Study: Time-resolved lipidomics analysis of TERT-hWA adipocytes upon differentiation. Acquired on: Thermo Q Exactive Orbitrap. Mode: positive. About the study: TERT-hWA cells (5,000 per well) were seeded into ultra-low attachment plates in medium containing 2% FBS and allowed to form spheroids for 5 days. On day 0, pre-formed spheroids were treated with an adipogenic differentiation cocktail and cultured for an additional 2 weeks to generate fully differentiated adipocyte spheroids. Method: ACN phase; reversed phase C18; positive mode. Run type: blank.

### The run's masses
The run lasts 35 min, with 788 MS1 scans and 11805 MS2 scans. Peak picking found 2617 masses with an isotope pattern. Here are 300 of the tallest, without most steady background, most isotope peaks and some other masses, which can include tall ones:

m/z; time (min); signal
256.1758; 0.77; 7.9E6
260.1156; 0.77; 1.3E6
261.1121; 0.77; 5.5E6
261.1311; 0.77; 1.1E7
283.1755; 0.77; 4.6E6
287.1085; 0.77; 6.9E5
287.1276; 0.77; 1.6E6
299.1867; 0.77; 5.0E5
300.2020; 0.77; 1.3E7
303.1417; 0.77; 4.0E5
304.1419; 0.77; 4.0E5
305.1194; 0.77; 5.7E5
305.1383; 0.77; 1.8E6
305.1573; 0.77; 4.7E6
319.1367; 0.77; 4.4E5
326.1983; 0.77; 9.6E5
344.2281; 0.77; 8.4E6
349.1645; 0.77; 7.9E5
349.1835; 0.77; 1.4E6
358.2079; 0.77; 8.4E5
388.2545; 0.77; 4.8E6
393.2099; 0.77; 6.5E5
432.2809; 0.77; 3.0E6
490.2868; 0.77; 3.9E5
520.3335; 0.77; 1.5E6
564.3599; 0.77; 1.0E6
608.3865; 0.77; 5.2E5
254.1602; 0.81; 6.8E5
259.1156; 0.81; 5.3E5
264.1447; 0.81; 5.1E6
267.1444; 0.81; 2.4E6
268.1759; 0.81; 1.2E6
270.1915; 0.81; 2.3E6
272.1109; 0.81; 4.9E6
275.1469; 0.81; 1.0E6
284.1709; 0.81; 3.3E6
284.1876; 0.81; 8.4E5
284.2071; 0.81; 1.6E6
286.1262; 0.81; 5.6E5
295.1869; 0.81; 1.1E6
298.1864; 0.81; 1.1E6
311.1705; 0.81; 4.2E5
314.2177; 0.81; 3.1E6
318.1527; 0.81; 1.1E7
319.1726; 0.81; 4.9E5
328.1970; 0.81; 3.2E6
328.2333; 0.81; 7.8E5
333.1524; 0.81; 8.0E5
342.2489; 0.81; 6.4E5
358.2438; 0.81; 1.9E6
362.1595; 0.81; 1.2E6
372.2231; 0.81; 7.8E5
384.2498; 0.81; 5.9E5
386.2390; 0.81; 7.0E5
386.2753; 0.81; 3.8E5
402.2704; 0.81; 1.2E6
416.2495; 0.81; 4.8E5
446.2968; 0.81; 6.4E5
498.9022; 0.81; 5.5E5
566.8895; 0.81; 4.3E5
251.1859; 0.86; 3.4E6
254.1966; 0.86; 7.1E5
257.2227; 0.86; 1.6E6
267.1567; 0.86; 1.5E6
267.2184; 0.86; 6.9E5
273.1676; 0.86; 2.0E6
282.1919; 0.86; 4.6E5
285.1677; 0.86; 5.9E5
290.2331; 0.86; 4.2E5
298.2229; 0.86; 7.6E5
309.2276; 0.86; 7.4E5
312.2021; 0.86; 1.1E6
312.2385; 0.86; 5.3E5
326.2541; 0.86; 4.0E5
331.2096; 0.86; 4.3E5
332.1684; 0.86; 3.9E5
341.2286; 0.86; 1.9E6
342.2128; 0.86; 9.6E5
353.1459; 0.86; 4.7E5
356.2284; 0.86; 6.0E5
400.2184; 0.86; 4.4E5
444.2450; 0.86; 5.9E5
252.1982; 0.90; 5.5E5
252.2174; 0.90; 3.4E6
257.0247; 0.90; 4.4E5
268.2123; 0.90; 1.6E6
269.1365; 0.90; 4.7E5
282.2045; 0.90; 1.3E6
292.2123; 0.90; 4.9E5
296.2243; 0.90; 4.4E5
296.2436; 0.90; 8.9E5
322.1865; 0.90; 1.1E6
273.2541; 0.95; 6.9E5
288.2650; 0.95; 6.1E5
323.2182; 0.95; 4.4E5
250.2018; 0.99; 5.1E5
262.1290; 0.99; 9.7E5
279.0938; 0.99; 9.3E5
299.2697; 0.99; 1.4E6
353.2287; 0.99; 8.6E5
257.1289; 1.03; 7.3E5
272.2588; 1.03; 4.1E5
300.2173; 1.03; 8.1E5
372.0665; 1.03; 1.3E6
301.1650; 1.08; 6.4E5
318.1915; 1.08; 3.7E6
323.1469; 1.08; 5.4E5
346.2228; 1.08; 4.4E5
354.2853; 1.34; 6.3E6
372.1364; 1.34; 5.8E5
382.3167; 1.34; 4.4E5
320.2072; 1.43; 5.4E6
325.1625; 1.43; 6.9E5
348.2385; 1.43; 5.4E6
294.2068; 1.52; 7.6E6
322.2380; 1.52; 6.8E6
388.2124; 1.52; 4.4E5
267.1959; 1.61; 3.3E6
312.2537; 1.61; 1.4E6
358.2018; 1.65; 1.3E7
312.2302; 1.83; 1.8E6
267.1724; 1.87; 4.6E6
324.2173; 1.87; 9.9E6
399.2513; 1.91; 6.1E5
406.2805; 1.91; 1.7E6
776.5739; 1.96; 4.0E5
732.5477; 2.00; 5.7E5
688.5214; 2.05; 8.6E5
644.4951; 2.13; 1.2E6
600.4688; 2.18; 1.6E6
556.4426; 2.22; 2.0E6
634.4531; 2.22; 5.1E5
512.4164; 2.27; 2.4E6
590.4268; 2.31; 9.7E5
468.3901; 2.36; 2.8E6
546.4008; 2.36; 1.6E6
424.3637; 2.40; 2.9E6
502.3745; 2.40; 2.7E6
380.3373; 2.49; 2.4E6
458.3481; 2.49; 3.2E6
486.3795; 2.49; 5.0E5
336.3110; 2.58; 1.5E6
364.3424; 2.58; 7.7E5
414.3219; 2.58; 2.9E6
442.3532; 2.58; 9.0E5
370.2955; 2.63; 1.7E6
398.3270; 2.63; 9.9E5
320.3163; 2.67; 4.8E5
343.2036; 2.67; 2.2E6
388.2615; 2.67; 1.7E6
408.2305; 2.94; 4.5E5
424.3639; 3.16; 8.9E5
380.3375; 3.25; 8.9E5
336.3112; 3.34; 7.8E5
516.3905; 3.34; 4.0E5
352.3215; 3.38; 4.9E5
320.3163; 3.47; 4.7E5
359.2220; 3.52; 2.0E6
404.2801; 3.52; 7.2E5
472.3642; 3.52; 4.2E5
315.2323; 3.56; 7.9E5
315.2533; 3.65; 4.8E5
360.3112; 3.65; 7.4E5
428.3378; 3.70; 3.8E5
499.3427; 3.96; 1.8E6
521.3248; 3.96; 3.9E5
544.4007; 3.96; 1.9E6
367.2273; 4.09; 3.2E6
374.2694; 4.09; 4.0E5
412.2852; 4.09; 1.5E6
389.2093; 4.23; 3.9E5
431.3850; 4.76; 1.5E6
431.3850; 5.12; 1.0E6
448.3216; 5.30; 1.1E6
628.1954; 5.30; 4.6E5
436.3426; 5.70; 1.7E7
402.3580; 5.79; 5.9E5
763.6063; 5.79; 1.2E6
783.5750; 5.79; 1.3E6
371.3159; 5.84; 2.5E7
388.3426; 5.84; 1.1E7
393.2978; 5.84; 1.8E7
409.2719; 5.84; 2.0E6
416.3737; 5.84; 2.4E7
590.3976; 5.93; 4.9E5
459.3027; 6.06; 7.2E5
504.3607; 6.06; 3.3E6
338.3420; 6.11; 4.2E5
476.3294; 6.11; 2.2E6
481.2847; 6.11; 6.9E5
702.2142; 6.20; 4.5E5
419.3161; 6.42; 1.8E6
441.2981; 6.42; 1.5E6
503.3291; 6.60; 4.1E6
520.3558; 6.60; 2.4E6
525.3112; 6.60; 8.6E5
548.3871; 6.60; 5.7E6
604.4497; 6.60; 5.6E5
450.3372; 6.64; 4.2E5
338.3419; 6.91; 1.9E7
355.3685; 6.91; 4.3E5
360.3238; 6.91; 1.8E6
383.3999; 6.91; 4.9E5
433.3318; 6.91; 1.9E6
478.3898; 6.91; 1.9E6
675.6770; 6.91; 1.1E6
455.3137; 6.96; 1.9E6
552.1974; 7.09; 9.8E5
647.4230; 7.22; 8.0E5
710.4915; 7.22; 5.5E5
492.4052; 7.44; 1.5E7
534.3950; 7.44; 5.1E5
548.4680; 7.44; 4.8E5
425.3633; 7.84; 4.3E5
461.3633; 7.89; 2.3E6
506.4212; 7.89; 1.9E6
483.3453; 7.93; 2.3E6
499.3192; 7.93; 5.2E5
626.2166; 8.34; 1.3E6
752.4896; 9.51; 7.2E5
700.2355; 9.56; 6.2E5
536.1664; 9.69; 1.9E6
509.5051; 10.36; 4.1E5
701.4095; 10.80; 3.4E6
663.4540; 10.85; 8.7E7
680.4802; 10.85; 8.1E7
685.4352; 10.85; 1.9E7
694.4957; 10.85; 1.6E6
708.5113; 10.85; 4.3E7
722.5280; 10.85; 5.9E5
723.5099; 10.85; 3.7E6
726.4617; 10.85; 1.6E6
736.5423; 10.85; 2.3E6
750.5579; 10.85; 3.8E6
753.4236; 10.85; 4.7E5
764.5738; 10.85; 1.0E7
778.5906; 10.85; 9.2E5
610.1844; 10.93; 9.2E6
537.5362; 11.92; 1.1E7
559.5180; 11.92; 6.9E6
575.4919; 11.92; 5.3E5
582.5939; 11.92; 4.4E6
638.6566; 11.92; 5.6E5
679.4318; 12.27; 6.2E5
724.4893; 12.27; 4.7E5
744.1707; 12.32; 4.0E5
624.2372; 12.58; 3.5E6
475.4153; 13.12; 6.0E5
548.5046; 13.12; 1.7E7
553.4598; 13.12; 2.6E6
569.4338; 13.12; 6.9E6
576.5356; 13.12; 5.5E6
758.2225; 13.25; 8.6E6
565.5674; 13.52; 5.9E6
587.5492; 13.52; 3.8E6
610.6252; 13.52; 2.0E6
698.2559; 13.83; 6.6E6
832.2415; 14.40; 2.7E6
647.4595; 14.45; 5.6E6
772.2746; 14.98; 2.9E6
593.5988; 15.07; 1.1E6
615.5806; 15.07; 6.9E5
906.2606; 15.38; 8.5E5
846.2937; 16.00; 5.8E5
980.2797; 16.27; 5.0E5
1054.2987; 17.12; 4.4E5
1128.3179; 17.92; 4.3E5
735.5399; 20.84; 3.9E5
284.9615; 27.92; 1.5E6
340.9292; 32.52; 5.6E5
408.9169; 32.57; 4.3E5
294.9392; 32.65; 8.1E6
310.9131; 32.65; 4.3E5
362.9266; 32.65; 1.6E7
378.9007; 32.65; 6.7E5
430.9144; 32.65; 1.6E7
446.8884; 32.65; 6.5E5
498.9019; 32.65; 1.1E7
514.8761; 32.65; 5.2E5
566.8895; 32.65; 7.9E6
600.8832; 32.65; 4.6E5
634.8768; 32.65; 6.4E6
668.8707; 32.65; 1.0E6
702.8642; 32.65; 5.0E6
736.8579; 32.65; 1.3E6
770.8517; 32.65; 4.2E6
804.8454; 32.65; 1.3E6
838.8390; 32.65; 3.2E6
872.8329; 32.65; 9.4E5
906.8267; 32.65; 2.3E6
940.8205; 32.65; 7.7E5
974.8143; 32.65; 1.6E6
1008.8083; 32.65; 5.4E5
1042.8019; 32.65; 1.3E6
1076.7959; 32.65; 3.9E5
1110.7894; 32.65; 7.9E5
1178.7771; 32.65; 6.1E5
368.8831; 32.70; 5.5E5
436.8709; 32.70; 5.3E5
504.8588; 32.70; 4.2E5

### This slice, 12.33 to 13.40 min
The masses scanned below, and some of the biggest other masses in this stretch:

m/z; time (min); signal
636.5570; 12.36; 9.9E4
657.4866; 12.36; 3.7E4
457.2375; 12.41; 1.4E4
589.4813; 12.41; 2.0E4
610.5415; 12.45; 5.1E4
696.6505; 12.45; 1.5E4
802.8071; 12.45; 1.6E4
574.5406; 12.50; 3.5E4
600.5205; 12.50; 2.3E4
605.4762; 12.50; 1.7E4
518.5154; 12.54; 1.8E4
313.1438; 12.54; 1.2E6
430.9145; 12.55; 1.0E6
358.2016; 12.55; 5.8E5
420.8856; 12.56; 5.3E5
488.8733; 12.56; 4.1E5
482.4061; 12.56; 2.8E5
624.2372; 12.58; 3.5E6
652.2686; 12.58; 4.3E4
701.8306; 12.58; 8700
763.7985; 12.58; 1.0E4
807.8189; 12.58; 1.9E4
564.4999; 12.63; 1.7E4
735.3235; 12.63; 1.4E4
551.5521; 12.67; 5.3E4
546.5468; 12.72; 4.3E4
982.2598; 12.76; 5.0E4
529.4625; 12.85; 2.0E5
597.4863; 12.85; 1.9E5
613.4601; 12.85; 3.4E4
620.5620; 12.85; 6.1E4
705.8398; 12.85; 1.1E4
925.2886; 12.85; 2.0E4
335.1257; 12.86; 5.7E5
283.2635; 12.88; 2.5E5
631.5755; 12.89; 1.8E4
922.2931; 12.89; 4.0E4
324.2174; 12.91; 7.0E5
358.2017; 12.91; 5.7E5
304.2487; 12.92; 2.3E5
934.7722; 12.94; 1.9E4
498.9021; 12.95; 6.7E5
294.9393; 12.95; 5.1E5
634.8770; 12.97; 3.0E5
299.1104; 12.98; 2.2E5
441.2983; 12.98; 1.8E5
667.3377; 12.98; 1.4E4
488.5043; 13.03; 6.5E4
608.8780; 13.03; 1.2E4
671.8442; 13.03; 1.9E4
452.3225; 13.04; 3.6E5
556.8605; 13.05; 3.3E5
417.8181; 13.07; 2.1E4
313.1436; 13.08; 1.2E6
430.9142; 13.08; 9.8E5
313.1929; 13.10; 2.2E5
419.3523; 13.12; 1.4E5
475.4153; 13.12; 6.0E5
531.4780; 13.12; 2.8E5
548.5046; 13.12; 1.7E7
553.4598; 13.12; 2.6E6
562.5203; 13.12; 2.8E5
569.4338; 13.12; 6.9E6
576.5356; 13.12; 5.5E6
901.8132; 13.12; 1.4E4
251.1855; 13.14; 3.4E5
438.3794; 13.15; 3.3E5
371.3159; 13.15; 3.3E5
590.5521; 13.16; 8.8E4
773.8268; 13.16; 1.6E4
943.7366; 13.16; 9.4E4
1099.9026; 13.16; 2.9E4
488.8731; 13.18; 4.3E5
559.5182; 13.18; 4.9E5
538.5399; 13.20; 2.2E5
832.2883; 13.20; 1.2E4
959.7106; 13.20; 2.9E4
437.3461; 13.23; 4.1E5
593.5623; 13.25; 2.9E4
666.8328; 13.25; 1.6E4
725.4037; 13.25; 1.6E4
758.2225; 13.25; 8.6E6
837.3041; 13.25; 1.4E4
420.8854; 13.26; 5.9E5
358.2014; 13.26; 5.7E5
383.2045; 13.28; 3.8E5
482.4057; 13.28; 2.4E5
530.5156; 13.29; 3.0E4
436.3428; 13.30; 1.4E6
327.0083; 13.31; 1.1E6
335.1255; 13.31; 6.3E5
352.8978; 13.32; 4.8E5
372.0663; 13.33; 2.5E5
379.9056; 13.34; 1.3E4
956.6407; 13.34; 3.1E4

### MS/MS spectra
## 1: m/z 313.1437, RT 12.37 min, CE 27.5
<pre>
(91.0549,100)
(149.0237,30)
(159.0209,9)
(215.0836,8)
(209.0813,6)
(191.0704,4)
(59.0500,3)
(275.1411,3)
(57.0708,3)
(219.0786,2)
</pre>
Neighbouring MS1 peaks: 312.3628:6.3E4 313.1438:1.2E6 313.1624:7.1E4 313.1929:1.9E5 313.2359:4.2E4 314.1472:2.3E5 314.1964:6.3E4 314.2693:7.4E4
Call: Likely Benzyl butyl phthalate, CCCCOC(=O)c1ccccc1C(=O)OCc1ccccc1 or a close isomer (C19H20O4, [M+H]+).
Fragment ions: m/z 91.0549 C7H7+; m/z 149.0237 C8H5O3+; m/z 209.0813 C11H13O4+

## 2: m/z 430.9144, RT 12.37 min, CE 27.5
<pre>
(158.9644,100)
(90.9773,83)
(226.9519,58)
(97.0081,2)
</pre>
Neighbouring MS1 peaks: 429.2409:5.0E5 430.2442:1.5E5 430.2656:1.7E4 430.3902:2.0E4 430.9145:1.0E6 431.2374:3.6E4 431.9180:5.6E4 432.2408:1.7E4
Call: Likely salt cluster ion.

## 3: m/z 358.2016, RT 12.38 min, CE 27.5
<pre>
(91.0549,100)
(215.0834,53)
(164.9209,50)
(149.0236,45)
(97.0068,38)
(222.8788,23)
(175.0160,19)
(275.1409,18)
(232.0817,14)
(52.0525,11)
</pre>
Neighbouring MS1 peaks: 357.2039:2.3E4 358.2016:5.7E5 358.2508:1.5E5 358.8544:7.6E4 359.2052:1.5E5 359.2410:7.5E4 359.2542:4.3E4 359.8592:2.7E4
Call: Best ion formula, uncertain: C21H28NO4+. This scan alone may not settle the call. Some main peaks are unassigned, so the spectrum may be mixed.

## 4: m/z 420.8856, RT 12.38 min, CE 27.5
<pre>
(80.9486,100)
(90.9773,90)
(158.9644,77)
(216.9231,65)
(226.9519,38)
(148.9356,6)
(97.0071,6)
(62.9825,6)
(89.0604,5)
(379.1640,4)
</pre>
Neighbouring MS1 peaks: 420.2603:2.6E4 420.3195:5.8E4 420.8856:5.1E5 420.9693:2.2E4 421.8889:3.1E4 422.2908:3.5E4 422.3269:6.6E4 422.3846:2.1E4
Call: Likely inorganic or metal-containing ion.

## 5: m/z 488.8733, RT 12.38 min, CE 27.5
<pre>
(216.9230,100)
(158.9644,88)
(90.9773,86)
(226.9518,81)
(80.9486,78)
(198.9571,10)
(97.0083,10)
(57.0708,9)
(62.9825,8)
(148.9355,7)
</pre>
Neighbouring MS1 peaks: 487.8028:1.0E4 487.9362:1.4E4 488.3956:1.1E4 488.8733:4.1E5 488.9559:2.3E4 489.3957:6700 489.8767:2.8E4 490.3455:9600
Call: Likely inorganic or metal-containing ion.

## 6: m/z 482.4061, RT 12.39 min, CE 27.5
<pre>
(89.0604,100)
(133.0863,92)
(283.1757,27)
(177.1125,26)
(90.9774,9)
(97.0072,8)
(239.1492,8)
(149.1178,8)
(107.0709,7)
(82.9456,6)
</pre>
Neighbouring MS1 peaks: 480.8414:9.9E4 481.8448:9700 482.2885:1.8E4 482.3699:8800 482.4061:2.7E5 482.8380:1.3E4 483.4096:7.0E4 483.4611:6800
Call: C25H56NO7+; most likely C25H52O7 as [M+NH4]+. No structure assigned. Likely class: Organooxygen compounds.
Fragment ions: m/z 107.0709 C4H11O3+; m/z 149.1178 C7H17O3+; m/z 239.1492 C10H23O6+; m/z 283.1757 C12H27O7+
Candidates for C25H52O7 [M+NH4]+, with the chance of each: CCCCCCCCCCCCCOCCOCCOCCOCCOCCOCCO, p=0.27; CCCCCCCCCCCC(C)OCCOCCOCCOCCOCCOCCO (in silico), p=0.08; not listed, p=0.65

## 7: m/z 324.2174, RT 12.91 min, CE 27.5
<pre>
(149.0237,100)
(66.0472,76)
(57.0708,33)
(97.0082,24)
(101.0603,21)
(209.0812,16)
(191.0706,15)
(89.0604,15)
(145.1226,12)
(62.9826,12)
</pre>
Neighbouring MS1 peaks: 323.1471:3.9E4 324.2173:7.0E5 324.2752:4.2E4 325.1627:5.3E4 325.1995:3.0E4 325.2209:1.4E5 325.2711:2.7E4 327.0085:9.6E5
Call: C18H30NO4+; most likely C18H26O4 as [M+NH4]+. No structure assigned.
Fragment ions: m/z 57.0708 C4H9+; m/z 101.0603 C5H9O2+; m/z 145.1226 C8H17O2+; m/z 149.0237 C8H5O3+; m/z 209.0812 C11H13O4+
Candidates for C18H26O4 [M+NH4]+, with the chance of each: 2-O-heptyl 1-O-propyl benzene-1,2-dicarboxylate, CCCCCCCOC(=O)c1ccccc1C(=O)OCCC, p=0.13; 2-O-heptan-2-yl 1-O-propyl benzene-1,2-dicarboxylate, CCCCCC(C)OC(=O)c1ccccc1C(=O)OCCC, p=0.04; 4-O-heptyl 1-O-propyl benzene-1,4-dicarboxylate, CCCCCCCOC(=O)c1ccc(C(=O)OCCC)cc1, p=0.03; not listed, p=0.80

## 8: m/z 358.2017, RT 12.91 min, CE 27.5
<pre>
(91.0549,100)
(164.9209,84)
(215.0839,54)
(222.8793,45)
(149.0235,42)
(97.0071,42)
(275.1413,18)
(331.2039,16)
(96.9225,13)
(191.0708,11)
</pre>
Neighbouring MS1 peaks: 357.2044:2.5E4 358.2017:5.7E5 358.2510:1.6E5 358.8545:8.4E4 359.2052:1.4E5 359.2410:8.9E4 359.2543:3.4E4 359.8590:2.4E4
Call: Best ion formula, uncertain: C21H28NO4+. This scan alone may not settle the call. Some main peaks are unassigned, so the spectrum may be mixed.

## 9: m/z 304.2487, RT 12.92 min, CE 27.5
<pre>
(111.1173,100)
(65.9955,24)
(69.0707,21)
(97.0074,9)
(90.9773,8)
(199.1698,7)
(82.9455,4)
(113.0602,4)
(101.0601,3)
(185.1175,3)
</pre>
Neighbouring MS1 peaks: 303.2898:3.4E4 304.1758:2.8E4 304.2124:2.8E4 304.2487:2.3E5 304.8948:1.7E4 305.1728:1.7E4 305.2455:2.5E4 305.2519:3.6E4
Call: [M+NH4]+ of C16H30O4, probably 2,2,4-Trimethyl-1,3-pentadienol diisobutyrate, CC(C)C(=O)OCC(C)(C)C(OC(=O)C(C)C)C(C)C.
Fragment ions: m/z 69.0707 C5H9+; m/z 111.1173 C8H15+; m/z 199.1698 C12H23O2+
Candidates for C16H30O4 [M+NH4]+, with the chance of each: 2,2,4-Trimethyl-1,3-pentadienol diisobutyrate, CC(C)C(=O)OCC(C)(C)C(OC(=O)C(C)C)C(C)C, p=0.85; (3-butanoyloxy-2,2,4-trimethylpentyl) butanoate, CCCC(=O)OCC(C)(C)C(OC(=O)CCC)C(C)C, p=0.04; not listed, p=0.11

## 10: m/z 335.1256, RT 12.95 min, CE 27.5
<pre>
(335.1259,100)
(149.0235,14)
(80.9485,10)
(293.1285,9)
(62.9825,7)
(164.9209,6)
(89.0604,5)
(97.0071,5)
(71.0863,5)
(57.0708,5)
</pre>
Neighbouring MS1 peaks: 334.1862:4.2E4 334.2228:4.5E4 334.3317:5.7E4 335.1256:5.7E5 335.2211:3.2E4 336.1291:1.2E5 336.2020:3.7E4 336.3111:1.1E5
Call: Ion formula C19H20NaO4+; adduct and structure open. Another ion of the same compound would help confirm this.

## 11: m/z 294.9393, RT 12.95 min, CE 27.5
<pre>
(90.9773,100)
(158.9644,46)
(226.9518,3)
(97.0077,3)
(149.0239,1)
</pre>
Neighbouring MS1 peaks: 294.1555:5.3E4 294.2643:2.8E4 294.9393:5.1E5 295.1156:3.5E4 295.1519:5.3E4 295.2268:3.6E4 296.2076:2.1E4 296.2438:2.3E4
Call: Likely salt cluster ion.

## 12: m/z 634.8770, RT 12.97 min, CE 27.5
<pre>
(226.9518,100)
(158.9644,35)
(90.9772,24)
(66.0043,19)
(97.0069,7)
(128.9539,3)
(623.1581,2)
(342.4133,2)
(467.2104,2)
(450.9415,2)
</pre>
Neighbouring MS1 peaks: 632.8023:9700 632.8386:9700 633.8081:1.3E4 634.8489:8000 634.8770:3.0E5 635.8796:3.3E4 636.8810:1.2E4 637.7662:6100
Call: Likely salt cluster ion.

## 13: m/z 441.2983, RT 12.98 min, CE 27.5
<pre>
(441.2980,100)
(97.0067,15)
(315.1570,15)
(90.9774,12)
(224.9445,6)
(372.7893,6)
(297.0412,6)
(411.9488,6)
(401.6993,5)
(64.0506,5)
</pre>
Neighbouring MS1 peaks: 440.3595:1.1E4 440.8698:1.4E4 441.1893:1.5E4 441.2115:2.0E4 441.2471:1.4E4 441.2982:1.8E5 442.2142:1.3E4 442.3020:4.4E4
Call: Ion formula C26H42NaO4+; adduct and structure open. Another ion of the same compound would help confirm this.

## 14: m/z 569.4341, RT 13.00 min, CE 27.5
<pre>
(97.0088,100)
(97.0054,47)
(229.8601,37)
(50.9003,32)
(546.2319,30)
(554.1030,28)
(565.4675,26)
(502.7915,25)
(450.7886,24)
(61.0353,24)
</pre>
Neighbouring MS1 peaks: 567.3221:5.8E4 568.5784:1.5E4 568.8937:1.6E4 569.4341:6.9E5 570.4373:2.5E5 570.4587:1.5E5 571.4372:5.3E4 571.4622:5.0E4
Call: Ion formula C35H62KO3+; adduct and structure open. Another ion of the same compound would help confirm this. Some main peaks are unassigned, so the spectrum may be mixed.

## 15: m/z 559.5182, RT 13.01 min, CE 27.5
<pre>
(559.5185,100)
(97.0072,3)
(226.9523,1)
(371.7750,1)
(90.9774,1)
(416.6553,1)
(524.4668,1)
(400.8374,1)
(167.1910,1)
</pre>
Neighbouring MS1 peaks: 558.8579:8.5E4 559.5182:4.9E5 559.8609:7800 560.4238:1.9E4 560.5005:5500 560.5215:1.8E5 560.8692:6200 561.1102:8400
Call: Ion formula C34H68N2NaO2+; adduct and structure open. Another ion of the same compound would help confirm this.

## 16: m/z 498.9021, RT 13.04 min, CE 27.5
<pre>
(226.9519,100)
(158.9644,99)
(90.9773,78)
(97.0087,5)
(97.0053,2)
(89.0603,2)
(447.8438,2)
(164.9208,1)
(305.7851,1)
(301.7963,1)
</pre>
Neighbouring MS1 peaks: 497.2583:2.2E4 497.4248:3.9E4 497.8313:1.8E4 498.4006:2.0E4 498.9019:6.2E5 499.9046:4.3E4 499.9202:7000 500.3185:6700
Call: Likely salt cluster ion.

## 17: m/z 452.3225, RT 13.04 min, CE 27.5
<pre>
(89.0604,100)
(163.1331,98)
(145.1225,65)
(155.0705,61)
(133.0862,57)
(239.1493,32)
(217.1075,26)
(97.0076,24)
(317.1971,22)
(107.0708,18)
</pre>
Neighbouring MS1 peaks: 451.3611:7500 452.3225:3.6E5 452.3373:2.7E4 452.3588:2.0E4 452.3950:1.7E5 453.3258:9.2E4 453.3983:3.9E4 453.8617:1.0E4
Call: [M+NH4]+ of C22H42O8, probably Bis[2-(2-butoxyethoxy)ethyl] hexandioate, CCCCOCCOCCOC(=O)CCCCC(=O)OCCOCCOCCCC.
Fragment ions: m/z 89.0604 C4H9O2+; m/z 107.0708 C4H11O3+; m/z 133.0862 C6H13O3+; m/z 145.1225 C8H17O2+; m/z 155.0705 C8H11O3+; m/z 163.1331 C8H19O3+; m/z 217.1075 C10H17O5+; m/z 239.1493 C10H23O6+
Candidates for C22H42O8 [M+NH4]+, with the chance of each: Bis[2-(2-butoxyethoxy)ethyl] hexandioate, CCCCOCCOCCOC(=O)CCCCC(=O)OCCOCCOCCCC, p=0.71; not listed, p=0.29

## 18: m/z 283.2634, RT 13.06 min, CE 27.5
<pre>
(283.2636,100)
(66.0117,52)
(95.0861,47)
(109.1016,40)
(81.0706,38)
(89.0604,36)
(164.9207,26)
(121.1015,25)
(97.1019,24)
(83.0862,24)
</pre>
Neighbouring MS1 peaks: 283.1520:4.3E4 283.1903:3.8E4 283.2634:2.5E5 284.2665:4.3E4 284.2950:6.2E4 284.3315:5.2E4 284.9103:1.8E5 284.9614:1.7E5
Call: C18H35O2+; most likely C18H34O2 as [M+H]+. No structure assigned.
Fragment ions: m/z 81.0706 C6H9+; m/z 83.0862 C6H11+; m/z 95.0861 C7H11+; m/z 97.1019 C7H13+; m/z 109.1016 C8H13+; m/z 121.1015 C9H13+; m/z 283.2636 C18H35O2+ precursor

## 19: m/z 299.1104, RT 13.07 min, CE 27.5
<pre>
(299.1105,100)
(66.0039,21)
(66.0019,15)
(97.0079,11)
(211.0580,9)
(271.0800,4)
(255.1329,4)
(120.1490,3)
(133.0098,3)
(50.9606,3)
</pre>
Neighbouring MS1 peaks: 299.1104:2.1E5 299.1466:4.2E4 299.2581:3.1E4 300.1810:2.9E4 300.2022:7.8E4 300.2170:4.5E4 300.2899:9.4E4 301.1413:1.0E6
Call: Ion formula C12H20NaO7+; adduct and structure open. Another ion of the same compound would help confirm this.

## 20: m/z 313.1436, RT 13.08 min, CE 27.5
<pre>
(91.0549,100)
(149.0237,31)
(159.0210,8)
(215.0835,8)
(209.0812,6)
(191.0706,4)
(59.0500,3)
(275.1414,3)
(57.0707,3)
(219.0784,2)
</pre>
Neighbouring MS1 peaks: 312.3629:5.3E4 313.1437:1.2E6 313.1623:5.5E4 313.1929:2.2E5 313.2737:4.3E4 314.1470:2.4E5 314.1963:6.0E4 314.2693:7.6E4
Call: Likely Benzyl butyl phthalate, CCCCOC(=O)c1ccccc1C(=O)OCc1ccccc1 or a close isomer (C19H20O4, [M+H]+).
Fragment ions: m/z 91.0549 C7H7+; m/z 149.0237 C8H5O3+; m/z 191.0706 C11H11O3+; m/z 209.0812 C11H13O4+

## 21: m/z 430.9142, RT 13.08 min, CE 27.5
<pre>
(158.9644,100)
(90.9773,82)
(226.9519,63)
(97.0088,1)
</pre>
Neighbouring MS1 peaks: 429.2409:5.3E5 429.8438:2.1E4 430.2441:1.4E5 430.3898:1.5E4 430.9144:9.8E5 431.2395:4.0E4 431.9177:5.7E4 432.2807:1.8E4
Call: Likely salt cluster ion.

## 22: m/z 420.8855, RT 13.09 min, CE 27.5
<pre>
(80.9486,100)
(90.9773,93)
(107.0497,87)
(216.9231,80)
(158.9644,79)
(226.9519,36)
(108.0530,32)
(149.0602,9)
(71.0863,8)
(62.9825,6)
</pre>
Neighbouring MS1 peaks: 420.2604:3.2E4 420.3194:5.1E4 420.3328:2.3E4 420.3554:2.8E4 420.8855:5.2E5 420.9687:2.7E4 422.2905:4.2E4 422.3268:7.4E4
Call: Likely inorganic or metal-containing ion.

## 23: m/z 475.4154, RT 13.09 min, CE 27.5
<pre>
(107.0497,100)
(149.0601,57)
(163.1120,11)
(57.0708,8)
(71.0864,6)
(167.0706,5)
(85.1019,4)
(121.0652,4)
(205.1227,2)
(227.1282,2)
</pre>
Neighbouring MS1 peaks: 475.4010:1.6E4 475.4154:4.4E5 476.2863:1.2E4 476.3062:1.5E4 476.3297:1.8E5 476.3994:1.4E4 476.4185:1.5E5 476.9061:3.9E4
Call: Likely octadecyl 3-(3-tert-butyl-4-hydroxyphenyl)propanoate, CCCCCCCCCCCCCCCCCCOC(=O)CCc1ccc(O)c(C(C)(C)C)c1 or a close isomer (C31H54O3, [M+H]+).
Fragment ions: m/z 57.0708 C4H9+; m/z 71.0864 C5H11+; m/z 85.1019 C6H13+; m/z 107.0497 C7H7O+; m/z 149.0601 C9H9O2+; m/z 163.1120 C11H15O+; m/z 167.0706 C9H11O3+

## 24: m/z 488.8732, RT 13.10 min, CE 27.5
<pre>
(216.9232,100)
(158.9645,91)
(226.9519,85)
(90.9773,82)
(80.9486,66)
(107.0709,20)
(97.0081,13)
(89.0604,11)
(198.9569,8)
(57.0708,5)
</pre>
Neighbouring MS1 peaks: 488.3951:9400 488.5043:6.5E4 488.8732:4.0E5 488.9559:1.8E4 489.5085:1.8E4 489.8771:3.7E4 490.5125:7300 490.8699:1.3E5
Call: Likely inorganic or metal-containing ion.

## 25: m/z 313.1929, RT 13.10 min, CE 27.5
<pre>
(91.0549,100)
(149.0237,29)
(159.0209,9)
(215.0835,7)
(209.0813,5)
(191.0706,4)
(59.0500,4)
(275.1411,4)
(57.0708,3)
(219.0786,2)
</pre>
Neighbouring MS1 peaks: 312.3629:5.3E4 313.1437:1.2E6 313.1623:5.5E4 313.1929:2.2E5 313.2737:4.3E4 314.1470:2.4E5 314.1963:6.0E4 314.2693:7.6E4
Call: By mass alone: 91.0549 C7H7+. Commonly read as 91.0549 (benzyl or tropylium), though other structures fit. Formula candidates: C17H30O3P+, score 0.20. The spectrum may be mixed.

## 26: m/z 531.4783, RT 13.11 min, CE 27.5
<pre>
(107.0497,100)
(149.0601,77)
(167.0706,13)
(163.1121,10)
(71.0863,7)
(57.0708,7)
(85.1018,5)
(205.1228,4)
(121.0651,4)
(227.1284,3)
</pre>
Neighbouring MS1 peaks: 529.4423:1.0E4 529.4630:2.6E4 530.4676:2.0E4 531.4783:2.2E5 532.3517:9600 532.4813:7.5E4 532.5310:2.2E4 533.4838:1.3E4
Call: Comes out with scan 14, and the two masses fit one molecule, C35H62O3, as [M+K]+ there and [M+H]+ here. Likely Irganox 1076, CCCCCCCCCCCCCCCCCCOC(=O)CCc1cc(C(C)(C)C)c(O)c(C(C)(C)C)c1 or a close isomer (C35H62O3, [M+H]+). Likely class: Fatty Acyls.
Fragment ions: m/z 57.0708 C4H9+; m/z 71.0863 C5H11+; m/z 85.1018 C6H13+; m/z 107.0497 C7H7O+; m/z 149.0601 C9H9O2+; m/z 163.1121 C11H15O+; m/z 167.0706 C9H11O3+

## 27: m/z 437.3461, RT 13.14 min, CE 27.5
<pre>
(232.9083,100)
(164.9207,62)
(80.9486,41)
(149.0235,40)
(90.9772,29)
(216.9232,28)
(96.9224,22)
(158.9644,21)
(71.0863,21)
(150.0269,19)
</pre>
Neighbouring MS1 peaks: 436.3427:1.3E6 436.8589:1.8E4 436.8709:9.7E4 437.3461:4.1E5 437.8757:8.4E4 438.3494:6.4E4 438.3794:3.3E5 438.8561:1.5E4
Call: Ion formula C26H46NO4+; adduct and structure open. What was isolated is the M+1 isotope of that ion.

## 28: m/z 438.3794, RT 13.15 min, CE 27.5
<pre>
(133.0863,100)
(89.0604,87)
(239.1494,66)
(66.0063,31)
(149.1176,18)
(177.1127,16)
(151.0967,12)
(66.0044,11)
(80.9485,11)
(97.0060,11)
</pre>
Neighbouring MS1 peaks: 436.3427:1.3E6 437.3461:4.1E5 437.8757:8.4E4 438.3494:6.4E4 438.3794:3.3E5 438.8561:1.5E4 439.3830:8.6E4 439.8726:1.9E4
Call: C23H52NO6+; most likely C23H48O6 as [M+NH4]+. No structure assigned.
Fragment ions: m/z 149.1176 C7H17O3+; m/z 151.0967 C6H15O4+; m/z 239.1494 C10H23O6+
Candidates for C23H48O6 [M+NH4]+, with the chance of each: 2-[2-[2-[2-(2-tridecoxyethoxy)ethoxy]ethoxy]ethoxy]ethanol, CCCCCCCCCCCCCOCCOCCOCCOCCOCCO, p=0.20; CCCCCCCCCCCC(C)OCCOCCOCCOCCOCCO (in silico), p=0.08; not listed, p=0.72

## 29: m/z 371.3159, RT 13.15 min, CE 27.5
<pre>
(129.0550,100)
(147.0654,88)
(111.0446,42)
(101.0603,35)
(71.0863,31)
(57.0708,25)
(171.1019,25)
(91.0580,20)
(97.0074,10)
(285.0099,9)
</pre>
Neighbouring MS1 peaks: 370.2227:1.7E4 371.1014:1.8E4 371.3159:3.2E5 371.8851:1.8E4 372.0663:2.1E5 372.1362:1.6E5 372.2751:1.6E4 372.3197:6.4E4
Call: [M+H]+ of C22H42O4, probably Di(2-ethylhexyl) adipate, CCCCC(CC)COC(=O)CCCCC(=O)OCC(CC)CCCC.
Fragment ions: m/z 57.0708 C4H9+; m/z 71.0863 C5H11+; m/z 101.0603 C5H9O2+; m/z 111.0446 C6H7O2+; m/z 129.0550 C6H9O3+; m/z 147.0654 C6H11O4+; m/z 171.1019 C9H15O3+
Candidates for C22H42O4 [M+H]+, with the chance of each: Di(2-ethylhexyl) adipate, CCCCC(CC)COC(=O)CCCCC(=O)OCC(CC)CCCC, p=0.86; not listed, p=0.14

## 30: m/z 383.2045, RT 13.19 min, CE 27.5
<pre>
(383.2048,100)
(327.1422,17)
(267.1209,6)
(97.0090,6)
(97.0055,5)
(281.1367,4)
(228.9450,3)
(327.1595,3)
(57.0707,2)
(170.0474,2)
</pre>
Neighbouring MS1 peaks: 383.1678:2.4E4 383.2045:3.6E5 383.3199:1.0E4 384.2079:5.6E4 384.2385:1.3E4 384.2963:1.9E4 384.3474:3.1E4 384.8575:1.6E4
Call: [M+Na]+ of C18H32O7, probably Tributyl citrate, CCCCOC(=O)CC(O)(CC(=O)OCCCC)C(=O)OCCCC.
Fragment ions: m/z 57.0707 C4H9+; m/z 267.1209 C12H20NaO5+; m/z 281.1367 C13H22NaO5+; m/z 327.1422 C14H24NaO7+ loss of C4H8; m/z 383.2048 C18H32NaO7+ precursor
Candidates for C18H32O7 [M+Na]+, with the chance of each: Tributyl citrate, CCCCOC(=O)CC(O)(CC(=O)OCCCC)C(=O)OCCCC, p=0.84; not listed, p=0.16

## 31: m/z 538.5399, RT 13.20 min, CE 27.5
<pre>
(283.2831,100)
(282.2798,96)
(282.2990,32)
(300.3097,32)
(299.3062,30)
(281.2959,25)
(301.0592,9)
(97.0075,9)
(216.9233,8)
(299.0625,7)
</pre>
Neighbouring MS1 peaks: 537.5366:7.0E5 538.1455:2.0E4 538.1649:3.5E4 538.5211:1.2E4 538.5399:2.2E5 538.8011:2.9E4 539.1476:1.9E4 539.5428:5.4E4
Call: Ion formula C34H69N2O2+; adduct and structure open. What was isolated is the M+1 isotope of that ion.

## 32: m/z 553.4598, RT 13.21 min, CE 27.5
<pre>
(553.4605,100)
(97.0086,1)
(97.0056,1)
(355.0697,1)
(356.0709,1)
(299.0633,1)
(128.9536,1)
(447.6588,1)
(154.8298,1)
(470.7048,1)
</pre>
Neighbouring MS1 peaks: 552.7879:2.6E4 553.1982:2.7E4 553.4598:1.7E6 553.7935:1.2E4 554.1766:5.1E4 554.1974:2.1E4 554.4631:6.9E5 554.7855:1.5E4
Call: Comes out with scan 26, and the two masses fit one molecule, C35H62O3, as [M+H]+ there and [M+Na]+ here. That would make the ion C35H62NaO3+.

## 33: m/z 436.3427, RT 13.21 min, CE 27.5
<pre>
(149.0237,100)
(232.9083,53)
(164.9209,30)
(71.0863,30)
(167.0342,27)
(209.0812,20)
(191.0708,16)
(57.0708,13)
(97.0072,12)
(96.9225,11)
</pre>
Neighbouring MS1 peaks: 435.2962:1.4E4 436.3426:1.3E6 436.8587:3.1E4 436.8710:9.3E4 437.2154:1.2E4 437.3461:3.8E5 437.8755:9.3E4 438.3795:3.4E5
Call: Tentatively Diisononyl phthalate, CC(C)CCCCCCOC(=O)c1ccccc1C(=O)OCCCCCCC(C)C or a related isomer (C26H42O4, [M+NH4]+). Likely class: Benzene and substituted derivatives.
Fragment ions: m/z 57.0708 C4H9+; m/z 71.0863 C5H11+; m/z 149.0237 C8H5O3+; m/z 167.0342 C8H7O4+; m/z 191.0708 C11H11O3+; m/z 209.0812 C11H13O4+
Candidates for C26H42O4 [M+NH4]+, with the chance of each: Diisononyl phthalate, CC(C)CCCCCCOC(=O)c1ccccc1C(=O)OCCCCCCC(C)C, p=0.27; 3-O-pentadecyl 1-O-propyl benzene-1,3-dicarboxylate, CCCCCCCCCCCCCCCOC(=O)c1cccc(C(=O)OCCC)c1, p=0.03; Dinonyl phthalate, CCCCCCCCCOC(=O)c1ccccc1C(=O)OCCCCCCCCC, p=0.03; Octyl decyl phthalate, CCCCCCCCCCOC(=O)c1ccccc1C(=O)OCCCCCCCC, p=0.03; not listed, p=0.64

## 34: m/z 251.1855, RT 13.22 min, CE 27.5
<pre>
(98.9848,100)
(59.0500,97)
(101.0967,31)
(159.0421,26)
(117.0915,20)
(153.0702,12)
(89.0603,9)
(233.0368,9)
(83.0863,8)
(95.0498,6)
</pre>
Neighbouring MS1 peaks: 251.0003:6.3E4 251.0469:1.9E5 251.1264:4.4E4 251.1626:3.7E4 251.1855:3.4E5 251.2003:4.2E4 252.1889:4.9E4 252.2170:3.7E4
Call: C12H27O5+; most likely C12H26O5 as [M+H]+. No structure assigned. Likely class: Organooxygen compounds. The spectrum may be mixed.
Fragment ions: m/z 59.0500 C3H7O+; m/z 83.0863 C6H11+; m/z 89.0603 C4H9O2+; m/z 95.0498 C6H7O+; m/z 101.0967 C6H13O+; m/z 117.0915 C6H13O2+
Candidates for C12H26O5 [M+H]+, with the chance of each: Tetrapropylene glycol, CC(O)COC(C)COC(C)COC(C)CO, p=0.31; 1-[2-[2-(2-hydroxypropoxy)propoxy]propoxy]propan-2-ol, CC(O)COCC(C)OCC(C)OCC(C)O, p=0.06; 3-[3-[3-(3-hydroxypropoxy)propoxy]propoxy]propan-1-ol, OCCCOCCCOCCCOCCCO, p=0.05; CC(O)COC(C)COCC(C)OCC(C)O, p=0.03; not listed, p=0.55

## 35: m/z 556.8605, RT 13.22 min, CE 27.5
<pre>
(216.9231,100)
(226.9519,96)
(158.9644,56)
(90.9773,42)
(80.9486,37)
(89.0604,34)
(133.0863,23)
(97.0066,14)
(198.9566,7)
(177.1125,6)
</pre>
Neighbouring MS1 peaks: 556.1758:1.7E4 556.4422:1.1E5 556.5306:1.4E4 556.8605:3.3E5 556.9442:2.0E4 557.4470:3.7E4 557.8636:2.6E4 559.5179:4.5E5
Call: Likely inorganic or metal-containing ion.

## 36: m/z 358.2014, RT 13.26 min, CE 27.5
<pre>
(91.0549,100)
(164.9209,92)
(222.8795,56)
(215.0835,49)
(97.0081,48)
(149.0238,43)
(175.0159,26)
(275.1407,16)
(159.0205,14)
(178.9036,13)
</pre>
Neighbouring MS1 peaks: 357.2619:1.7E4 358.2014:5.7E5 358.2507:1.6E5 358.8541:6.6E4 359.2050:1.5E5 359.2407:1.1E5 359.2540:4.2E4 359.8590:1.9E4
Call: Best ion formula, uncertain: C21H28NO4+. The call may need more than this one scan. Some main peaks are unassigned, so the spectrum may be mixed.

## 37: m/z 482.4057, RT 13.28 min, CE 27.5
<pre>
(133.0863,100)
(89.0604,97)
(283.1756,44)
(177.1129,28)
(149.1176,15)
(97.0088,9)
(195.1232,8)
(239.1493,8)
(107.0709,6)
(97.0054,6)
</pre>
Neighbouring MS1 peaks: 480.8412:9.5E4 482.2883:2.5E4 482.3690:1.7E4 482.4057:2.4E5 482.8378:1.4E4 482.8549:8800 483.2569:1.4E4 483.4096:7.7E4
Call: C25H56NO7+; most likely C25H52O7 as [M+NH4]+. No structure assigned.
Fragment ions: m/z 107.0709 C4H11O3+; m/z 149.1176 C7H17O3+; m/z 195.1232 C8H19O5+; m/z 239.1493 C10H23O6+; m/z 283.1756 C12H27O7+
Candidates for C25H52O7 [M+NH4]+, with the chance of each: CCCCCCCCCCCCCOCCOCCOCCOCCOCCOCCO, p=0.27; CCCCCCCCCCCC(C)OCCOCCOCCOCCOCCOCCO (in silico), p=0.08; not listed, p=0.65

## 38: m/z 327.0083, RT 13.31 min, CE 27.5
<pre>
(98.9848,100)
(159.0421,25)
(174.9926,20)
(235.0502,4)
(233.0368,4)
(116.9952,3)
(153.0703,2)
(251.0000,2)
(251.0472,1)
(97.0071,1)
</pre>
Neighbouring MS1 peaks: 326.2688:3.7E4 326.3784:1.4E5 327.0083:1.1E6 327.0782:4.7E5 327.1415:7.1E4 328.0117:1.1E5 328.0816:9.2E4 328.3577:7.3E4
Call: Best ion formula, uncertain: C9H19Cl3O4P+.

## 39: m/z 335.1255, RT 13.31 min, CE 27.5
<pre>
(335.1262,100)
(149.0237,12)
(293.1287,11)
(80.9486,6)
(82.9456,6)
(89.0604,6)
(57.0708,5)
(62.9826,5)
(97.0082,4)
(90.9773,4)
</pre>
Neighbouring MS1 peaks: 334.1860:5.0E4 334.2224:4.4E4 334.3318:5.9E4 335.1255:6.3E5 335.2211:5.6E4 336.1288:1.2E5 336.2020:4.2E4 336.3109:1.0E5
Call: Ion formula C19H20NaO4+; adduct and structure open. Another ion of the same compound would help confirm this.

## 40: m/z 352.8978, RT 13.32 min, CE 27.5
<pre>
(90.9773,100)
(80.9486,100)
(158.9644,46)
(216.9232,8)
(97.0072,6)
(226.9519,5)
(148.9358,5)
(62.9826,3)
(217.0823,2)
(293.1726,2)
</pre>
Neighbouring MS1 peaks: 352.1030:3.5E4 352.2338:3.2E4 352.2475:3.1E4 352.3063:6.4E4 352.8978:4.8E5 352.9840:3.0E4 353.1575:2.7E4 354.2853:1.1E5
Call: Likely inorganic or metal-containing ion.

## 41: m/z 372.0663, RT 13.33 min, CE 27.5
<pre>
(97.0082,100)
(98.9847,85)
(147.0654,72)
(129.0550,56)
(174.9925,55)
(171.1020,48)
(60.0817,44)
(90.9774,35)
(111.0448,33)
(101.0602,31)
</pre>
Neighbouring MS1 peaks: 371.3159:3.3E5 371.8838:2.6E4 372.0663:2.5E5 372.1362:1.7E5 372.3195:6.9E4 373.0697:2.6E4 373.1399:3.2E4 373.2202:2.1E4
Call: By mass alone: 171.1020 C9H15O3+, 147.0654 C6H11O4+, 129.0550 C6H9O3+, 111.0448 C6H7O2+, 101.0602 C5H9O2+. Formula candidates: C15H19NO6PS+, score 0.11. The spectrum may be mixed.

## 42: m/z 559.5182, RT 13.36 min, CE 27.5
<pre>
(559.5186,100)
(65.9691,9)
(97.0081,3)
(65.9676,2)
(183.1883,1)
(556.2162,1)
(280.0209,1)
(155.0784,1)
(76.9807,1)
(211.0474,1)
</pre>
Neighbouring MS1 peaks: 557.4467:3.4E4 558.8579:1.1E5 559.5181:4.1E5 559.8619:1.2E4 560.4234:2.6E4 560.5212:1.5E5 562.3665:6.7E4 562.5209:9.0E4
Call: Ion formula C34H68N2NaO2+; adduct and structure open. Another ion of the same compound would help confirm this.

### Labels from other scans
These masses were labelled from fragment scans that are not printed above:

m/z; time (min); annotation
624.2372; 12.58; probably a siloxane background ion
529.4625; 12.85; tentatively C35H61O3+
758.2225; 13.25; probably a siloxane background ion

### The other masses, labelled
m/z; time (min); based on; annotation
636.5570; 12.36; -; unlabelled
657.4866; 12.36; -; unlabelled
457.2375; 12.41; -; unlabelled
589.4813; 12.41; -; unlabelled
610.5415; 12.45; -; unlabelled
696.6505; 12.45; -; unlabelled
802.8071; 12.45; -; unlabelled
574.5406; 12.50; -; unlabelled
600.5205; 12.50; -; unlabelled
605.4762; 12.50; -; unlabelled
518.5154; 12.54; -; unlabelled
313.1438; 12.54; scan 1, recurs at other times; likely Benzyl butyl phthalate or an isomer, C19H20O4 [M+H]+, usually a lab contaminant (perhaps background, or a peak's tail)
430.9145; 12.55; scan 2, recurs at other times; probably a salt cluster ion (perhaps background, or a peak's tail)
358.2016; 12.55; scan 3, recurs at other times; tentatively C21H28NO4+ (the spectrum may be mixed) (perhaps background, or a peak's tail)
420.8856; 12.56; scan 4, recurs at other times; probably an inorganic or metal-containing ion (perhaps background, or a peak's tail)
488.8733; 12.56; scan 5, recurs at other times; probably an inorganic or metal-containing ion (perhaps background, or a peak's tail)
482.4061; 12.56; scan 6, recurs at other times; probably C25H52O7 [M+NH4]+ (perhaps background, or a peak's tail)
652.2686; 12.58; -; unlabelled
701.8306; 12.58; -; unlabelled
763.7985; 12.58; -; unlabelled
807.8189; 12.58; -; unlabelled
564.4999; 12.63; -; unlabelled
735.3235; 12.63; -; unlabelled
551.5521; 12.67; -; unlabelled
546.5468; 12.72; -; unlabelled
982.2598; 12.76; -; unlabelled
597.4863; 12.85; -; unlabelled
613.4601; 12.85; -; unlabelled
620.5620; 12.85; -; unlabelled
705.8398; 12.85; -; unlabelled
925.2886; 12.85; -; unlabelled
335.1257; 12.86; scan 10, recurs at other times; probably C19H20NaO4+ (perhaps background, or a peak's tail)
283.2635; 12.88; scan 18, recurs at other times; probably C18H34O2 [M+H]+ (perhaps background, or a peak's tail)
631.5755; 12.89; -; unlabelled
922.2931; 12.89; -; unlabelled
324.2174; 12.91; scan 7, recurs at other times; probably C18H26O4 [M+NH4]+ (perhaps background, or a peak's tail)
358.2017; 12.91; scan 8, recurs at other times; tentatively C21H28NO4+ (the spectrum may be mixed) (perhaps background, or a peak's tail)
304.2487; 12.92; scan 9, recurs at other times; likely 2,2,4-Trimethyl-1,3-pentadienol diisobutyrate, C16H30O4 [M+NH4]+, usually a lab contaminant (perhaps background, or a peak's tail)
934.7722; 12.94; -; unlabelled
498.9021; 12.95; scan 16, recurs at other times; probably a salt cluster ion (perhaps background, or a peak's tail)
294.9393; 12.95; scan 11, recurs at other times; probably a salt cluster ion (perhaps background, or a peak's tail)
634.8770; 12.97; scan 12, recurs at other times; probably a salt cluster ion (perhaps background, or a peak's tail)
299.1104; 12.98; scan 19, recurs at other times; probably C12H20NaO7+ (perhaps background, or a peak's tail)
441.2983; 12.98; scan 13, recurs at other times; probably C26H42NaO4+ (perhaps background, or a peak's tail)
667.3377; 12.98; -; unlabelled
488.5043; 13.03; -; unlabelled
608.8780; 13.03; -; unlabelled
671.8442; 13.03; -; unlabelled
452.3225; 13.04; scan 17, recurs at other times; likely Bis[2-(2-butoxyethoxy)ethyl] hexandioate, C22H42O8 [M+NH4]+, usually a lab contaminant (perhaps background, or a peak's tail)
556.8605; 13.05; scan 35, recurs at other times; probably an inorganic or metal-containing ion (perhaps background, or a peak's tail)
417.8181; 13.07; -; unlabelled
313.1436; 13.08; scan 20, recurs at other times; likely Benzyl butyl phthalate or an isomer, C19H20O4 [M+H]+, usually a lab contaminant (perhaps background, or a peak's tail)
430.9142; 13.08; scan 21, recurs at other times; probably a salt cluster ion (perhaps background, or a peak's tail)
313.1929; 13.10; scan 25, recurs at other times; unlabelled (perhaps background, or a peak's tail)
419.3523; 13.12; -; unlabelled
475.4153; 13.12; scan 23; likely octadecyl 3-(3-tert-butyl-4-hydroxyphenyl)propanoate or an isomer, C31H54O3 [M+H]+, usually a lab contaminant
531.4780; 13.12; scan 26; likely Irganox 1076 or an isomer, C35H62O3 [M+H]+, usually a lab contaminant
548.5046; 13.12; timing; probably [M+NH4]+ of the molecule that gives 531.4780 (likely Irganox 1076 or an isomer), usually a lab contaminant
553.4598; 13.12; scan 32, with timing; probably [M+Na]+ of the molecule that gives 531.4780 (likely Irganox 1076 or an isomer), usually a lab contaminant
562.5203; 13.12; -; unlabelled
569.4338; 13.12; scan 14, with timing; probably [M+K]+ of the molecule that gives 531.4780 (likely Irganox 1076 or an isomer), usually a lab contaminant
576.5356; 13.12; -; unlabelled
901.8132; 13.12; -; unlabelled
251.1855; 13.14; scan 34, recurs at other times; probably C12H26O5 [M+H]+ (the spectrum may be mixed) (perhaps background, or a peak's tail)
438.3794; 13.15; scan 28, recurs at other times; probably C23H48O6 [M+NH4]+ (perhaps background, or a peak's tail)
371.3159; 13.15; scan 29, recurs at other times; likely Di(2-ethylhexyl) adipate, C22H42O4 [M+H]+, usually a lab contaminant (perhaps background, or a peak's tail)
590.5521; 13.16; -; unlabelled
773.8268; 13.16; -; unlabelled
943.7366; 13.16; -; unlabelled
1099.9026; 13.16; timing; probably [2M+K]+ of the molecule that gives 531.4780 (likely Irganox 1076 or an isomer), usually a lab contaminant
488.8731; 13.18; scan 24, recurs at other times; probably an inorganic or metal-containing ion (perhaps background, or a peak's tail)
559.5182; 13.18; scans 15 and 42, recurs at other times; probably C34H68N2NaO2+ (perhaps background, or a peak's tail)
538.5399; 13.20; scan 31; perhaps an isotope peak of C34H69N2O2+
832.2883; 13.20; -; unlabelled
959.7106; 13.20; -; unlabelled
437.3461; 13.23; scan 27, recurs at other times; perhaps an isotope peak of C26H46NO4+ (perhaps background, or a peak's tail)
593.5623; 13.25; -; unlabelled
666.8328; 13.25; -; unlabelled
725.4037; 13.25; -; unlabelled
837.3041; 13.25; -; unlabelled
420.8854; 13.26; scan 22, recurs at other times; probably an inorganic or metal-containing ion (perhaps background, or a peak's tail)
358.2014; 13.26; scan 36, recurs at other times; tentatively C21H28NO4+ (the spectrum may be mixed) (perhaps background, or a peak's tail)
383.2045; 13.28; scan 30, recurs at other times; likely Tributyl citrate, C18H32O7 [M+Na]+, usually a lab contaminant (perhaps background, or a peak's tail)
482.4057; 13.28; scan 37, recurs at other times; probably C25H52O7 [M+NH4]+ (perhaps background, or a peak's tail)
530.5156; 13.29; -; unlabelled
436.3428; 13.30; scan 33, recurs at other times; tentatively Diisononyl phthalate or an isomer, C26H42O4 [M+NH4]+, usually a lab contaminant (perhaps background, or a peak's tail)
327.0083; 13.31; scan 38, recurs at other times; tentatively C9H19Cl3O4P+ (perhaps background, or a peak's tail)
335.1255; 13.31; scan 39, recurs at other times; probably C19H20NaO4+ (perhaps background, or a peak's tail)
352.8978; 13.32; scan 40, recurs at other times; probably an inorganic or metal-containing ion (perhaps background, or a peak's tail)
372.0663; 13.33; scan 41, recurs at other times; unlabelled (perhaps background, or a peak's tail)
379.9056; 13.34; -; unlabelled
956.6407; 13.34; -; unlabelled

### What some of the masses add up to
- At 13.12 min, 5 masses probably come from one molecule, likely Irganox 1076 or an isomer (C35H62O3), usually a lab contaminant: 531.4780 [M+H]+, 553.4598 [M+Na]+, 548.5046 [M+NH4]+, 569.4338 [M+K]+ and 1099.9026 [2M+K]+.